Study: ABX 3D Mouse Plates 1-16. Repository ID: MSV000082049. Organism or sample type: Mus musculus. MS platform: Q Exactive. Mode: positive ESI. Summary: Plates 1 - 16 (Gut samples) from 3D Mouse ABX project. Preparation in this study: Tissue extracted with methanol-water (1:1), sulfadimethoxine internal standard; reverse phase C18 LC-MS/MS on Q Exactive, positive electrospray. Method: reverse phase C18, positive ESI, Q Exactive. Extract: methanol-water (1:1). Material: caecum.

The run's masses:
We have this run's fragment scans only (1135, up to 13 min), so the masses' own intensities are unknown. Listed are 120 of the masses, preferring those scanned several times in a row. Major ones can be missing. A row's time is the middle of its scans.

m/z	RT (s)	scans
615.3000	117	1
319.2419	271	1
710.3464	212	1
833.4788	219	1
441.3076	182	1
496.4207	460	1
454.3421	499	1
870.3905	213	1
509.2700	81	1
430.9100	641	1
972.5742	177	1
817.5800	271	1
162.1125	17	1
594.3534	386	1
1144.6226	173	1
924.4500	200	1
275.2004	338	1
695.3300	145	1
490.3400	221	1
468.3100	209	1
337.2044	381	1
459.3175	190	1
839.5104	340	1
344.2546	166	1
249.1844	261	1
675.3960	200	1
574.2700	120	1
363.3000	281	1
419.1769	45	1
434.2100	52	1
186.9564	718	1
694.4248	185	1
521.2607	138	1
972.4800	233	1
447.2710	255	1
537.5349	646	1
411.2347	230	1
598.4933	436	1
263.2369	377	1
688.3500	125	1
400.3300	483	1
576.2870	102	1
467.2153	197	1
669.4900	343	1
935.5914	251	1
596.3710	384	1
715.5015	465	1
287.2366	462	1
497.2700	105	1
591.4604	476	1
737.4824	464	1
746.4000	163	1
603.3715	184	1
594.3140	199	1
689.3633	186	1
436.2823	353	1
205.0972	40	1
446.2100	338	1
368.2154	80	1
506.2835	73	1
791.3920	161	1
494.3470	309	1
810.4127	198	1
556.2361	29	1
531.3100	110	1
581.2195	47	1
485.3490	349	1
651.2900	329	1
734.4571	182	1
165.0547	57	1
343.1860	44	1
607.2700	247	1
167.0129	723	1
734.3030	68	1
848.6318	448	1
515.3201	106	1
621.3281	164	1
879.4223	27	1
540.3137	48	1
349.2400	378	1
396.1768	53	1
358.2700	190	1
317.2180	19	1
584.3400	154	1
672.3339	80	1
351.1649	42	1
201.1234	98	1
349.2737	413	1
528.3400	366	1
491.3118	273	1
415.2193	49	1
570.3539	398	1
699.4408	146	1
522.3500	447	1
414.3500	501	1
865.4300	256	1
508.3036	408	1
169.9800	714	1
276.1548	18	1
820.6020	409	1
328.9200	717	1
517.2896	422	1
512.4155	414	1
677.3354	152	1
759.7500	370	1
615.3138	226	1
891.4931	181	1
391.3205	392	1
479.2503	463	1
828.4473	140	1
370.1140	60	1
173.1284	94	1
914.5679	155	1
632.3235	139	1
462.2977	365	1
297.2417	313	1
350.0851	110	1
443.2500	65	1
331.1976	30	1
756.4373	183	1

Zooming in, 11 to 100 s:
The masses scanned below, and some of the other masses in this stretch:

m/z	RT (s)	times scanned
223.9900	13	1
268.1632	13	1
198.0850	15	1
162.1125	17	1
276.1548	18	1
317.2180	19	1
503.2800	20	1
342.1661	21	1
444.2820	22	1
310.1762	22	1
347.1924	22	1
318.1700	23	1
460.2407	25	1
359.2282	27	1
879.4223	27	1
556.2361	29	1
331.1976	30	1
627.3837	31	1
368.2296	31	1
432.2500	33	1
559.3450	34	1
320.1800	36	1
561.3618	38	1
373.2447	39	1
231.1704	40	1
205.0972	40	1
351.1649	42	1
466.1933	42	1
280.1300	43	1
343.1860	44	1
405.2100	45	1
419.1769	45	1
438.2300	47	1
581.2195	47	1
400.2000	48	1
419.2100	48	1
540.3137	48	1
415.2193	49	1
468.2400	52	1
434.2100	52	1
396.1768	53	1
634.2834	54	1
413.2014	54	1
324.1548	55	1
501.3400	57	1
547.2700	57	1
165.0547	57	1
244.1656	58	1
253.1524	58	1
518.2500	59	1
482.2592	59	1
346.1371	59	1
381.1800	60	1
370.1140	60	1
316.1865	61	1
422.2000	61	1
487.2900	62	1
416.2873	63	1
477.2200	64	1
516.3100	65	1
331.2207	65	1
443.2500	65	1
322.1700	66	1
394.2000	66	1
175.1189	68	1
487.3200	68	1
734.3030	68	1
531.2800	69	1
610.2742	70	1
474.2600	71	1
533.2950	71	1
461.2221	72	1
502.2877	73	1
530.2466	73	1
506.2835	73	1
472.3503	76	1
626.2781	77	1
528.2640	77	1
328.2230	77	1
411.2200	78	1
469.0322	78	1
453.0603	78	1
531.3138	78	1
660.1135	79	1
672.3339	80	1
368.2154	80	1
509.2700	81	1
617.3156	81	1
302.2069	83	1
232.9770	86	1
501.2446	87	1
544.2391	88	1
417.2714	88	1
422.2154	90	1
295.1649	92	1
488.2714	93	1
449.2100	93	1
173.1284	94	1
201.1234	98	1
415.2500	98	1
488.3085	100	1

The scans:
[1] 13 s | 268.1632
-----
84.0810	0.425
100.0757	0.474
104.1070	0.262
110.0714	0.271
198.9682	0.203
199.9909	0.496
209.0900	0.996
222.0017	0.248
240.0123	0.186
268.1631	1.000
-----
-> The ion is C11H23N3NaO3+. Estimated probability 0.97. Class: Carboxylic acids and derivatives. Another ion of the same compound would help confirm this.
Peak assignments: 84.0810 C5H10N+ (C6H13N2NaO3 lost); 100.0757 C5H10NO+ (C6H13N2NaO2 lost); 104.1070 C5H14NO+ (C6H9N2NaO2 lost); 110.0714 C5H8N3+; 209.0900 C8H14N2NaO3+ (C3H9N lost); 268.1631 C11H23N3NaO3+ (precursor)

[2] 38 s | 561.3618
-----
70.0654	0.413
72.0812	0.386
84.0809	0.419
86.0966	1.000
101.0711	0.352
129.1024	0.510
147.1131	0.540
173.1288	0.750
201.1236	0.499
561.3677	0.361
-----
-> Ion C25H49N6O8+, likely [M+H]+ of C25H48N6O8; structure open. Estimated probability 0.97.
Peak assignments: 70.0654 C4H8N+; 72.0812 C4H10N+; 84.0809 C5H10N+; 86.0966 C5H12N+; 101.0711 C4H9N2O+; 147.1131 C6H15N2O2+; 173.1288 C8H17N2O2+; 201.1236 C9H17N2O3+; 561.3677 C25H49N6O8+ (precursor)

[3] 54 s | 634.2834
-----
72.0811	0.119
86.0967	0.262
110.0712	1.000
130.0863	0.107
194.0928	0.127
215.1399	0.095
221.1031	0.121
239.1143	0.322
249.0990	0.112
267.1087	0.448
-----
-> The ion is C28H40N7O10+. Estimated probability 0.93. Class: Polypeptides.
Peak assignments: 72.0811 C4H10N+; 86.0967 C5H12N+; 110.0712 C5H8N3+; 130.0863 C6H12NO2+; 194.0928 C9H12N3O2+; 215.1399 C10H19N2O3+; 239.1143 C10H15N4O3+; 249.0990 C11H13N4O3+

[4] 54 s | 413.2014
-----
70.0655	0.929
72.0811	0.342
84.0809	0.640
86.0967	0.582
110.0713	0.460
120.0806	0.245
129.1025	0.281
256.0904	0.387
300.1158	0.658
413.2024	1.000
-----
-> Ion C16H30N4NaO7+, likely [M+Na]+ of C16H30N4O7; structure open. Estimated probability 0.89.
Peak assignments: 70.0655 C4H8N+; 72.0811 C4H10N+; 84.0809 C5H10N+; 86.0967 C5H12N+; 110.0713 C5H8N3+; 120.0806 C8H10N+; 256.0904 C8H15N3NaO5+ (C8H15NO2 lost); 300.1158 C10H19N3NaO6+ (C6H11NO lost); 413.2024 C16H30N4NaO7+ (precursor)

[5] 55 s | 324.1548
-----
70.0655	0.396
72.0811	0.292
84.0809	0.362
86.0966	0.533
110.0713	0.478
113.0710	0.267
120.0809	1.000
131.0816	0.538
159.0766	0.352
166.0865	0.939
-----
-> [M+H]+ of C15H21N3O5; probably Ala-Ser-Phe, CC(N)C(=O)NC(CO)C(=O)NC(Cc1ccccc1)C(=O)O or a near isomer. Estimated probability 0.75. Class: Polypeptides.
Peak assignments: 70.0655 C4H8N+; 72.0811 C4H10N+; 84.0809 C5H10N+; 86.0966 C5H12N+; 110.0713 C5H8N3+; 113.0710 C5H9N2O+; 120.0809 C8H10N+; 131.0816 C5H11N2O2+ (C10H11NO3 lost); 159.0766 C6H11N2O3+ (C9H11NO2 lost); 166.0865 C9H12NO2+ (C6H10N2O3 lost)

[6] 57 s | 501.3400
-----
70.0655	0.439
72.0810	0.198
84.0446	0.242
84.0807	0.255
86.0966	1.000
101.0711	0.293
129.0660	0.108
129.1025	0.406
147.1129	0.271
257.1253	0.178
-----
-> Ion C23H45N6O6+, likely [M+H]+ of C23H44N6O6; structure open. Estimated probability 0.95. Class: Polypeptides.
Ranked candidates for C23H44N6O6 [M+H]+: CCC(C)C(NC(=O)C(N)CCC(N)=O)C(=O)NC(CC(C)C)C(=O)NC(CCCCN)C(=O)O (in silico), p=4%; CC(C)CC(NC(=O)C(N)CCC(N)=O)C(=O)NC(CC(C)C)C(=O)NC(CCCCN)C(=O)O (in silico), p=4%; CCC(C)C(NC(=O)C(N)CCC(N)=O)C(=O)NC(C(=O)NC(CCCCN)C(=O)O)C(C)CC (in silico), p=3%; none of these, p=89%
Peak assignments: 70.0655 C4H8N+; 72.0810 C4H10N+; 84.0446 C4H6NO+; 84.0807 C5H10N+; 86.0966 C5H12N+; 101.0711 C4H9N2O+; 129.0660 C5H9N2O2+; 147.1129 C6H15N2O2+; 257.1253 C10H17N4O4+

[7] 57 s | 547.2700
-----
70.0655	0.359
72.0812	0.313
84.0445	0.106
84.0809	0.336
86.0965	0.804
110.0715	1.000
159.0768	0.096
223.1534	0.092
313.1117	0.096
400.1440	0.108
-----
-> Formula candidates: C26H39N6O5S+, score 0.10. By mass alone: 159.0768 C6H11N2O3+, 110.0715 C5H8N3+, 86.0965 C5H12N+, 84.0809 C5H10N+, 84.0445 C4H6NO+, 72.0812 C4H10N+, 70.0655 C4H8N+.

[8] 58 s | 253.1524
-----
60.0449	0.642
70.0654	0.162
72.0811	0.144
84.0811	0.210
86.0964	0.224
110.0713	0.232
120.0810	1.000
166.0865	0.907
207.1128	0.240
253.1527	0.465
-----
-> Tentative composition C11H22N2NaO3+. Estimated probability 0.72. Class: Carboxylic acids and derivatives.
Peak assignments: 60.0449 C2H6NO+ (C9H16NNaO2 lost); 70.0654 C4H8N+ (C7H14NNaO3 lost); 72.0811 C4H10N+ (C7H12NNaO3 lost); 84.0811 C5H10N+ (C6H12NNaO3 lost); 86.0964 C5H12N+ (C6H10NNaO3 lost); 120.0810 C8H10N+; 166.0865 C9H12NO2+; 253.1527 C11H22N2NaO3+ (precursor)

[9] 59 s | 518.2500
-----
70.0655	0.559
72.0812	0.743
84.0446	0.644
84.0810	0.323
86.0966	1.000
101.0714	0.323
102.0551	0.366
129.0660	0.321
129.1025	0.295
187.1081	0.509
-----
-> Formula candidates: C26H36N3O8+, score 0.29. By mass alone: 129.0660 C5H9N2O2+, 102.0551 C4H8NO2+, 101.0714 C4H9N2O+, 86.0966 C5H12N+, 84.0810 C5H10N+, 84.0446 C4H6NO+, 72.0812 C4H10N+, 70.0655 C4H8N+.

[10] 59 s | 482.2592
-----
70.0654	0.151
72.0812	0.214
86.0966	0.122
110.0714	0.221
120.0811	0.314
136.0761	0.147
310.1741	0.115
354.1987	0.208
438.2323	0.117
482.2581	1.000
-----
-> Tentative composition C20H37N5NaO7+. Estimated probability 0.75.
Peak assignments: 70.0654 C4H8N+; 72.0812 C4H10N+; 86.0966 C5H12N+; 110.0714 C5H8N3+; 120.0811 C8H10N+; 136.0761 C8H10NO+; 310.1741 C13H25N3NaO4+ (C7H12N2O3 lost); 354.1987 C12H28N5O7+ (C8H9Na lost); 438.2323 C18H33N5NaO6+ (C2H4O lost); 482.2581 C20H37N5NaO7+ (precursor)

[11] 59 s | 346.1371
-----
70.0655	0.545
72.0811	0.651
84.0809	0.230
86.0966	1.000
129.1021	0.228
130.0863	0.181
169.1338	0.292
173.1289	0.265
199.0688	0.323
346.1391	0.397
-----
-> Appears at about the same time as scan 5, and together they fit one molecule, C15H21N3O5, as [M+H]+ there and [M+Na]+ here. The ion is then C15H21N3NaO5+.
Ranked candidates for C15H21N3O5 [M+Na]+: Ser-Ala-Phe, CC(NC(=O)C(N)CO)C(=O)NC(Cc1ccccc1)C(=O)O, p=13%; Ala-Ser-Phe, CC(N)C(=O)NC(CO)C(=O)NC(Cc1ccccc1)C(=O)O, p=5%; none of these, p=82%
Peak assignments: 70.0655 C4H8N+; 72.0811 C4H10N+; 84.0809 C5H10N+; 86.0966 C5H12N+; 130.0863 C6H12NO2+; 169.1338 C9H17N2O+ (C6H4NNaO4 lost); 173.1289 C8H17N2O2+ (C7H4NNaO3 lost); 199.0688 C6H12N2NaO4+ (C9H9NO lost); 346.1391 C15H21N3NaO5+ (precursor)

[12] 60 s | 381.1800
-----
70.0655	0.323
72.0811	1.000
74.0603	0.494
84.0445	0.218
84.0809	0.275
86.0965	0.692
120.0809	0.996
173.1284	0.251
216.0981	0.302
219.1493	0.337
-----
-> Formula candidates: C14H29N4O6S+, score 0.56; C22H25N2O4+, score 0.44. The first would be C14H28N4O6S as [M+H]+. Assuming C14H29N4O6S+: fragment formulas: 219.1493 C13H19N2O+, 216.0981 C8H14N3O4+, 173.1284 C8H17N2O2+, 120.0809 C8H10N+, 86.0965 C5H12N+, 84.0809 C5H10N+, 84.0445 C4H6NO+, 74.0603 C3H8NO+, 72.0811 C4H10N+, 70.0655 C4H8N+.

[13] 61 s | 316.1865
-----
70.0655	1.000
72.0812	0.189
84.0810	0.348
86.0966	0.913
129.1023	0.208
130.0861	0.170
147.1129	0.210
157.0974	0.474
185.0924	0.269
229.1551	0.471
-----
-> Ion C14H26N3O5+, likely [M+H]+ of C14H25N3O5; structure open. Estimated probability 0.95.
Ranked candidates for C14H25N3O5 [M+H]+: Ser-Pro-Leu, CC(C)CC(NC(=O)C1CCCN1C(=O)C(N)CO)C(=O)O, p=12%; Ser-Pro-Ile, CCC(C)C(NC(=O)C1CCCN1C(=O)C(N)CO)C(=O)O, p=6%; none of these, p=82%
Peak assignments: 70.0655 C4H8N+; 72.0812 C4H10N+; 84.0810 C5H10N+; 86.0966 C5H12N+; 130.0861 C6H12NO2+ (C8H14N2O3 lost); 147.1129 C6H15N2O2+ (C8H11NO3 lost); 157.0974 C7H13N2O2+ (C7H13NO3 lost); 185.0924 C8H13N2O3+ (C6H13NO2 lost); 229.1551 C11H21N2O3+ (C3H5NO2 lost)

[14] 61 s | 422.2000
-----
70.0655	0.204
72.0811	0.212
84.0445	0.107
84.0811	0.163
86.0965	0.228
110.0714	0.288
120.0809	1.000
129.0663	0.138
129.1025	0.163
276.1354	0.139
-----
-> By mass alone: 129.0663 C5H9N2O2+, 120.0809 C8H10N+, 110.0714 C5H8N3+, 86.0965 C5H12N+, 84.0811 C5H10N+, 84.0445 C4H6NO+, 72.0811 C4H10N+, 70.0655 C4H8N+.

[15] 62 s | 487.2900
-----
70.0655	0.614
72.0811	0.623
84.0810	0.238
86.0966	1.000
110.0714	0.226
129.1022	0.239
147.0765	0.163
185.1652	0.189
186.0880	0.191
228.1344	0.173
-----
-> By mass alone: 147.0765 C5H11N2O3+, 110.0714 C5H8N3+, 86.0966 C5H12N+, 84.0810 C5H10N+, 72.0811 C4H10N+, 70.0655 C4H8N+.

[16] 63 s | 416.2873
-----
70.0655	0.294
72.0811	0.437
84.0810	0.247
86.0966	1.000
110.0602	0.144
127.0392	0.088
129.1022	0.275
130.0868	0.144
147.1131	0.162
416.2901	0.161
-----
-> Tentative composition C19H38N5O5+. Another ion of the same compound would help confirm this. Estimated probability 0.66.
Peak assignments: 70.0655 C4H8N+; 72.0811 C4H10N+; 84.0810 C5H10N+; 86.0966 C5H12N+; 110.0602 C6H8NO+; 127.0392 C6H7O3+; 130.0868 C6H12NO2+; 147.1131 C6H15N2O2+; 416.2901 C19H38N5O5+ (precursor)

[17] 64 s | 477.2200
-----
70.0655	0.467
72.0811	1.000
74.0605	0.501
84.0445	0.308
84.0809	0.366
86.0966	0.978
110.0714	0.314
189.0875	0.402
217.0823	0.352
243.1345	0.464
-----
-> Tentative composition C23H30N6NaO4+. Another ion of the same compound would help confirm this. Estimated probability 0.70.
Peak assignments: 70.0655 C4H8N+; 72.0811 C4H10N+; 74.0605 C3H8NO+; 84.0445 C4H6NO+; 84.0809 C5H10N+; 86.0966 C5H12N+; 110.0714 C5H8N3+; 217.0823 C9H12N3NaO2+•; 243.1345 C11H19N2O4+

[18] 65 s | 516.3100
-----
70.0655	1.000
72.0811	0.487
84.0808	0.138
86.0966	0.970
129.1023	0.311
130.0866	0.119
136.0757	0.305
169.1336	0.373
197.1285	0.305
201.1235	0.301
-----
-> Formula candidates: C25H46N3O6S+, score 0.21. By mass alone: 169.1336 C9H17N2O+, 136.0757 C8H10NO+, 130.0866 C6H12NO2+, 86.0966 C5H12N+, 84.0808 C5H10N+, 72.0811 C4H10N+, 70.0655 C4H8N+.

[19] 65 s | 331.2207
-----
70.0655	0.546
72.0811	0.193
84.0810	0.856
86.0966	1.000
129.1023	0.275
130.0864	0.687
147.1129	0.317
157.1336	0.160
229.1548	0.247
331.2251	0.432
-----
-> By mass alone: 147.1129 C6H15N2O2+, 130.0864 C6H12NO2+, 86.0966 C5H12N+, 84.0810 C5H10N+, 72.0811 C4H10N+, 70.0655 C4H8N+.

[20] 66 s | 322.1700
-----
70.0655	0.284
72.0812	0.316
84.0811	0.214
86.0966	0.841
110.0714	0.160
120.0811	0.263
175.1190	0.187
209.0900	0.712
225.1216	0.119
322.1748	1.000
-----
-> By mass alone: 120.0811 C8H10N+, 110.0714 C5H8N3+, 86.0966 C5H12N+, 84.0811 C5H10N+, 72.0812 C4H10N+, 70.0655 C4H8N+.

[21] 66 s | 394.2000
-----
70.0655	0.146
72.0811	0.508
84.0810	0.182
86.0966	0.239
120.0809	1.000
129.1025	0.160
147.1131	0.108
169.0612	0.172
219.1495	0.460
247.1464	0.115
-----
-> Formula candidates: C16H32N3O6S+, score 0.12. By mass alone: 169.0612 C7H9N2O3+, 147.1131 C6H15N2O2+, 120.0809 C8H10N+, 86.0966 C5H12N+, 84.0810 C5H10N+, 72.0811 C4H10N+, 70.0655 C4H8N+.

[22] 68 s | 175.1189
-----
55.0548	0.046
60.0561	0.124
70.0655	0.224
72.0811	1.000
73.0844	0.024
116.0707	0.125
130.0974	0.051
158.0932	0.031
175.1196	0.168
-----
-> The ion is C6H15N4O2+. Estimated probability 1.00. Class: Carboxylic acids and derivatives.
Peak assignments: 55.0548 C4H7+ (C2H8N4O2 lost); 70.0655 C4H8N+ (C2H7N3O2 lost); 72.0811 C4H10N+ (C2H5N3O2 lost); 116.0707 C5H10NO2+ (CH5N3 lost); 130.0974 C5H12N3O+ (CH3NO lost); 175.1196 C6H15N4O2+ (precursor)

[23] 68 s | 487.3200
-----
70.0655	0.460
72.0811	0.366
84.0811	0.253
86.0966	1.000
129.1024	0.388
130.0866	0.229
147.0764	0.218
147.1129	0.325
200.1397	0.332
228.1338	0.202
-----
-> By mass alone: 147.1129 C6H15N2O2+, 147.0764 C5H11N2O3+, 130.0866 C6H12NO2+, 86.0966 C5H12N+, 84.0811 C5H10N+, 72.0811 C4H10N+, 70.0655 C4H8N+.

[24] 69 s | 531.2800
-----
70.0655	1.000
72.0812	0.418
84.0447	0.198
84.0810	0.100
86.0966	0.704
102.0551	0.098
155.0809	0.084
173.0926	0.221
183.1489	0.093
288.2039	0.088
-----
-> By mass alone: 173.0926 C7H13N2O3+, 102.0551 C4H8NO2+, 86.0966 C5H12N+, 84.0810 C5H10N+, 84.0447 C4H6NO+, 72.0812 C4H10N+, 70.0655 C4H8N+.

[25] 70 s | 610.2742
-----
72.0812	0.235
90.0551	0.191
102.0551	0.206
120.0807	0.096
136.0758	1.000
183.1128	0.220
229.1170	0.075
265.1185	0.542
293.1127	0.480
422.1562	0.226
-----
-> Ion C27H40N5O11+, likely [M+H]+ of C27H39N5O11; structure open. Estimated probability 0.80.
Peak assignments: 72.0812 C4H10N+; 90.0551 C3H8NO2+; 102.0551 C4H8NO2+; 120.0807 C8H10N+; 136.0758 C8H10NO+; 183.1128 C9H15N2O2+; 265.1185 C13H17N2O4+; 293.1127 C14H17N2O5+; 422.1562 C19H24N3O8+ (C8H16N2O3 lost)

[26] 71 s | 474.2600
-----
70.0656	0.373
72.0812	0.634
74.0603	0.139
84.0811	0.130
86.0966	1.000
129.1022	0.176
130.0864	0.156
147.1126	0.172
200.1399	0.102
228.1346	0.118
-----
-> Formula candidates: C25H36N3O6+, score 0.46. By mass alone: 147.1126 C6H15N2O2+, 130.0864 C6H12NO2+, 86.0966 C5H12N+, 84.0811 C5H10N+, 74.0603 C3H8NO+, 72.0812 C4H10N+, 70.0656 C4H8N+.

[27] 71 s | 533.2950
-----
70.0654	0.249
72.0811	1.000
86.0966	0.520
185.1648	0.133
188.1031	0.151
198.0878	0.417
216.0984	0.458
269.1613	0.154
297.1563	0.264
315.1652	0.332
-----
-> By mass alone: 86.0966 C5H12N+, 72.0811 C4H10N+, 70.0654 C4H8N+.

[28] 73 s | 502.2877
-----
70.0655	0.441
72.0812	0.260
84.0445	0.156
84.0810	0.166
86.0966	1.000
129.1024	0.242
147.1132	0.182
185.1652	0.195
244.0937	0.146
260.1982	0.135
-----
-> Tentative composition C22H40N5O8+. Another ion of the same compound would help confirm this. Estimated probability 0.86.
Peak assignments: 70.0655 C4H8N+; 72.0812 C4H10N+; 84.0445 C4H6NO+; 84.0810 C5H10N+; 86.0966 C5H12N+; 147.1132 C6H15N2O2+; 185.1652 C10H21N2O+; 244.0937 C9H14N3O5+

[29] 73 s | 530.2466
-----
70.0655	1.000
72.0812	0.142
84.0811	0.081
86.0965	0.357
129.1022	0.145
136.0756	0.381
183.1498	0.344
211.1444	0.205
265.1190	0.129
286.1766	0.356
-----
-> Formula candidates: C20H41N3O11P+, score 0.17. By mass alone: 136.0756 C8H10NO+, 86.0965 C5H12N+, 84.0811 C5H10N+, 72.0812 C4H10N+, 70.0655 C4H8N+.

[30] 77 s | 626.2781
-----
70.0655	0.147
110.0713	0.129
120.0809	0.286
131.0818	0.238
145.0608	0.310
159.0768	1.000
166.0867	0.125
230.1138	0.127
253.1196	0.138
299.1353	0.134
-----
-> By mass alone: 166.0867 C9H12NO2+, 159.0768 C6H11N2O3+, 145.0608 C5H9N2O3+, 131.0818 C5H11N2O2+, 120.0809 C8H10N+, 110.0713 C5H8N3+, 70.0655 C4H8N+.

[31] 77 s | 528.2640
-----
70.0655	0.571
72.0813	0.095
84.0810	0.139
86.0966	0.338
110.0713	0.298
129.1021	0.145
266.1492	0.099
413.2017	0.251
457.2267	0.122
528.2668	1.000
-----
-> Tentative composition C27H38N5O4S+. Estimated probability 0.56.
Peak assignments: 70.0655 C4H8N+; 72.0813 C4H10N+; 84.0810 C5H10N+; 86.0966 C5H12N+; 110.0713 C5H8N3+; 266.1492 C13H20N3O3+; 413.2017 C22H29N4O2S+ (C5H9NO2 lost); 457.2267 C24H33N4O3S+ (C3H5NO lost); 528.2668 C27H38N5O4S+ (precursor)

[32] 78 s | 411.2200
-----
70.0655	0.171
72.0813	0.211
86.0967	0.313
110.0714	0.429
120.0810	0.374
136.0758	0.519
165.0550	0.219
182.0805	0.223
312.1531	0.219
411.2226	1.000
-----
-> Ion C17H32N4NaO6+, likely [M+Na]+ of C17H32N4O6; structure open. This scan alone may not settle the call. Estimated probability 0.87.
Peak assignments: 70.0655 C4H8N+; 72.0813 C4H10N+; 86.0967 C5H12N+; 110.0714 C5H8N3+; 120.0810 C8H10N+; 136.0758 C8H10NO+; 165.0550 C9H9O3+; 182.0805 C9H12NO3+; 312.1531 C12H23N3NaO5+ (C5H9NO lost); 411.2226 C17H32N4NaO6+ (precursor)

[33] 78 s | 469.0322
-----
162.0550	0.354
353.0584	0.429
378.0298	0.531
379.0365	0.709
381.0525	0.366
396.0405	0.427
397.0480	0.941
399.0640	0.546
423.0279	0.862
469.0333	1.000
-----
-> Losses from the precursor: CH2O2 to 423.0279.

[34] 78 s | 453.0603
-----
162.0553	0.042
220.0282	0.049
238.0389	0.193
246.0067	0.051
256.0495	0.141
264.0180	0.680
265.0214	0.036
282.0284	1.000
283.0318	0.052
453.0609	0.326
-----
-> Formula candidates: C18H17N2O10S+, score 0.57. The first would be C18H16N2O10S as [M+H]+. Assuming C18H17N2O10S+: assigned product ions: 282.0284 C8H12NO8S+, 264.0180 C8H10NO7S+, 246.0067 C8H8NO6S+, 220.0282 C7H10NO5S+, 162.0553 C9H8NO2+.

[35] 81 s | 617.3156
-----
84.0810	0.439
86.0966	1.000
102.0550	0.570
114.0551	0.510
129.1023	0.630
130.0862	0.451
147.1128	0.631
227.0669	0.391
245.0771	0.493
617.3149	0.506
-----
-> Ion C26H45N6O11+, likely [M+H]+ of C26H44N6O11; structure open. Estimated probability 0.90.
Ranked candidates for C26H44N6O11 [M+H]+: CCC(C)C(NC(=O)C(CC(=O)O)NC(=O)C(CCC(=O)O)NC(=O)C(C)NC(C)=O)C(=O)NC(CCCCN)C(=O)O (in silico), p=17%; none of these, p=83%
Peak assignments: 84.0810 C5H10N+; 86.0966 C5H12N+; 102.0550 C4H8NO2+; 114.0551 C5H8NO2+; 130.0862 C6H12NO2+; 147.1128 C6H15N2O2+; 245.0771 C9H13N2O6+; 617.3149 C26H45N6O11+ (precursor)

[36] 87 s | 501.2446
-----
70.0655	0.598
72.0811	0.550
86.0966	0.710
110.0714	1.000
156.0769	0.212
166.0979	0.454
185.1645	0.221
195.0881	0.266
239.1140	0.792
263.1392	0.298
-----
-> Ion C24H33N6O6+, likely [M+H]+ of C24H32N6O6; structure open. Estimated probability 0.97. Class: Polypeptides.
Ranked candidates for C24H32N6O6 [M+H]+: CC(O)C(NC(=O)C(N)Cc1cnc[nH]1)C(=O)N1CCCC1C(=O)NC(Cc1ccccc1)C(=O)O (in silico), p=21%; none of these, p=79%
Peak assignments: 70.0655 C4H8N+; 72.0811 C4H10N+; 86.0966 C5H12N+; 110.0714 C5H8N3+; 156.0769 C6H10N3O2+; 166.0979 C8H12N3O+; 185.1645 C10H21N2O+; 195.0881 C8H11N4O2+; 239.1140 C10H15N4O3+; 263.1392 C14H19N2O3+

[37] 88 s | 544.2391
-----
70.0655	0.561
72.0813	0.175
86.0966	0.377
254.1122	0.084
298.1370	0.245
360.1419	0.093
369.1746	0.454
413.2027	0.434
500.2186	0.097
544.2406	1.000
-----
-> Tentative composition C21H39N5NaO8S+. Another ion of the same compound would help confirm this. Estimated probability 0.67.
Peak assignments: 70.0655 C4H8N+; 72.0813 C4H10N+; 86.0966 C5H12N+; 254.1122 C9H17N3NaO4+; 544.2406 C21H39N5NaO8S+ (precursor)

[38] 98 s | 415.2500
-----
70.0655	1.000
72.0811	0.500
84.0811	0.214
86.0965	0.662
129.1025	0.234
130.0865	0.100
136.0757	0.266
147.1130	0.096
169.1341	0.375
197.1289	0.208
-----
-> By mass alone: 169.1341 C9H17N2O+, 147.1130 C6H15N2O2+, 136.0757 C8H10NO+, 130.0865 C6H12NO2+, 86.0965 C5H12N+, 84.0811 C5H10N+, 72.0811 C4H10N+, 70.0655 C4H8N+.

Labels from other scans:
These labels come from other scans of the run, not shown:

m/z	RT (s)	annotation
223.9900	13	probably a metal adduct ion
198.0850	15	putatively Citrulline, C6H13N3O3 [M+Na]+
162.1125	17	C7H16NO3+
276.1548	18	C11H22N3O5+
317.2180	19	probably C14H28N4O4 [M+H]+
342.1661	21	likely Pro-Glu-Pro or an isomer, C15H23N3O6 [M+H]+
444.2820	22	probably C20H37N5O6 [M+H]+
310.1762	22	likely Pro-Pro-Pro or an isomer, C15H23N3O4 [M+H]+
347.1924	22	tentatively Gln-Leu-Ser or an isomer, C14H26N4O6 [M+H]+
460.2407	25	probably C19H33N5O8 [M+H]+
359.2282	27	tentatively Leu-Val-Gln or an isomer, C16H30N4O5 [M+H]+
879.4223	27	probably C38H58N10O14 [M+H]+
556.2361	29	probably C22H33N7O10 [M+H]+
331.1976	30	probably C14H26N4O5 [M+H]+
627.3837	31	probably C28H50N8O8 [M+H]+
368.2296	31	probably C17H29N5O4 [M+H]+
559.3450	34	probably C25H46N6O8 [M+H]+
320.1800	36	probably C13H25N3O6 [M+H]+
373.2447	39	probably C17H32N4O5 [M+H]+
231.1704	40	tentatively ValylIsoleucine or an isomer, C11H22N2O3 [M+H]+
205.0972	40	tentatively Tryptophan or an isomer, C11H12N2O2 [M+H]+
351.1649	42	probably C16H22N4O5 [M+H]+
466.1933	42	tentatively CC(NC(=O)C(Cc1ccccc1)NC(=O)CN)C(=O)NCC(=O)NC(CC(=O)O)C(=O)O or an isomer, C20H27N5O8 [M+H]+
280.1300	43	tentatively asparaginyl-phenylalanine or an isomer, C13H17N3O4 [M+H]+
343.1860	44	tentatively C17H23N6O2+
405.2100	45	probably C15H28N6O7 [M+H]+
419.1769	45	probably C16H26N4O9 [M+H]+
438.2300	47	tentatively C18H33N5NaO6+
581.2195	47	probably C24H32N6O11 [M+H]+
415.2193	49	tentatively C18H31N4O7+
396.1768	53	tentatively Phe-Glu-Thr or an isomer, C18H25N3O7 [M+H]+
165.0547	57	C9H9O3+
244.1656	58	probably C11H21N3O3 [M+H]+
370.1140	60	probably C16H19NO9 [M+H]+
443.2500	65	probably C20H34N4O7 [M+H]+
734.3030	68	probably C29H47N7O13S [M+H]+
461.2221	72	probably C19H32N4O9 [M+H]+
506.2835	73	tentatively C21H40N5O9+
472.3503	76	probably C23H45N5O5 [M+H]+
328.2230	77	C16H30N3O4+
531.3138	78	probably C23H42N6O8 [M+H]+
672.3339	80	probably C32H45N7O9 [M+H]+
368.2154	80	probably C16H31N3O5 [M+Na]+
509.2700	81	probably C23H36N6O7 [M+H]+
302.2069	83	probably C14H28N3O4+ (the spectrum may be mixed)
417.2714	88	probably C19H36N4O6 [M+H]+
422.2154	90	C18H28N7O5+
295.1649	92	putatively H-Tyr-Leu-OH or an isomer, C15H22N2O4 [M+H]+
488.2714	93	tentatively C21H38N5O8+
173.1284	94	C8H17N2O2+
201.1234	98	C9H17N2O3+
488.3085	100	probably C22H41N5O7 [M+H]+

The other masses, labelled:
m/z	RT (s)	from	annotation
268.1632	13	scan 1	probably C11H23N3NaO3+
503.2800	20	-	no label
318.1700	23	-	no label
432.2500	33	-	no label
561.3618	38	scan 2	probably C25H48N6O8 [M+H]+
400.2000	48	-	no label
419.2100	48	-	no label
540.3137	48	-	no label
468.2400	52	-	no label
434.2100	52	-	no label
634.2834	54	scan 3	C28H40N7O10+
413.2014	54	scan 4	probably C16H30N4O7 [M+Na]+
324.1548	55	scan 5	likely Ala-Ser-Phe or an isomer, C15H21N3O5 [M+H]+
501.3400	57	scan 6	probably C23H44N6O6 [M+H]+
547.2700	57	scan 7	no label
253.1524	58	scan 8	tentatively C11H22N2NaO3+
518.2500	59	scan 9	no label
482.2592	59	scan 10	tentatively C20H37N5NaO7+
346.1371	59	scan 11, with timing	probably [M+Na]+ of the molecule that gives 324.1548 (likely Ala-Ser-Phe or an isomer)
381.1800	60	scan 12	no label
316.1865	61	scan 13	probably C14H25N3O5 [M+H]+
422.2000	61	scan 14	no label
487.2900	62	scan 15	no label
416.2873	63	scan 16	tentatively C19H38N5O5+
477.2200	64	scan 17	tentatively C23H30N6NaO4+
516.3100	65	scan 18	no label
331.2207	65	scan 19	no label
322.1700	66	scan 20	no label
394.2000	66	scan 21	no label
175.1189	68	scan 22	C6H15N4O2+
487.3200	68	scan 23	no label
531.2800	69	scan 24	no label
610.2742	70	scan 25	probably C27H39N5O11 [M+H]+
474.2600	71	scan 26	no label
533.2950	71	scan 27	no label
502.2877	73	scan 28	tentatively C22H40N5O8+
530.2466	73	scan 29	no label
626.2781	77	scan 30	no label
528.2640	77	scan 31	tentatively C27H38N5O4S+
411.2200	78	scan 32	probably C17H32N4O6 [M+Na]+
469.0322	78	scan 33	no label
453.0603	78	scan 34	no label
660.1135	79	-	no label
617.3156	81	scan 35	probably C26H44N6O11 [M+H]+
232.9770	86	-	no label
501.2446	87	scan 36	probably C24H32N6O6 [M+H]+
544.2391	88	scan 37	tentatively C21H39N5NaO8S+
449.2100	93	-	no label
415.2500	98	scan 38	no label

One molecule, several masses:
- At 55 s, 2 masses probably come from one molecule, likely Ala-Ser-Phe or an isomer (C15H21N3O5): 324.1548 [M+H]+ and 346.1371 [M+Na]+.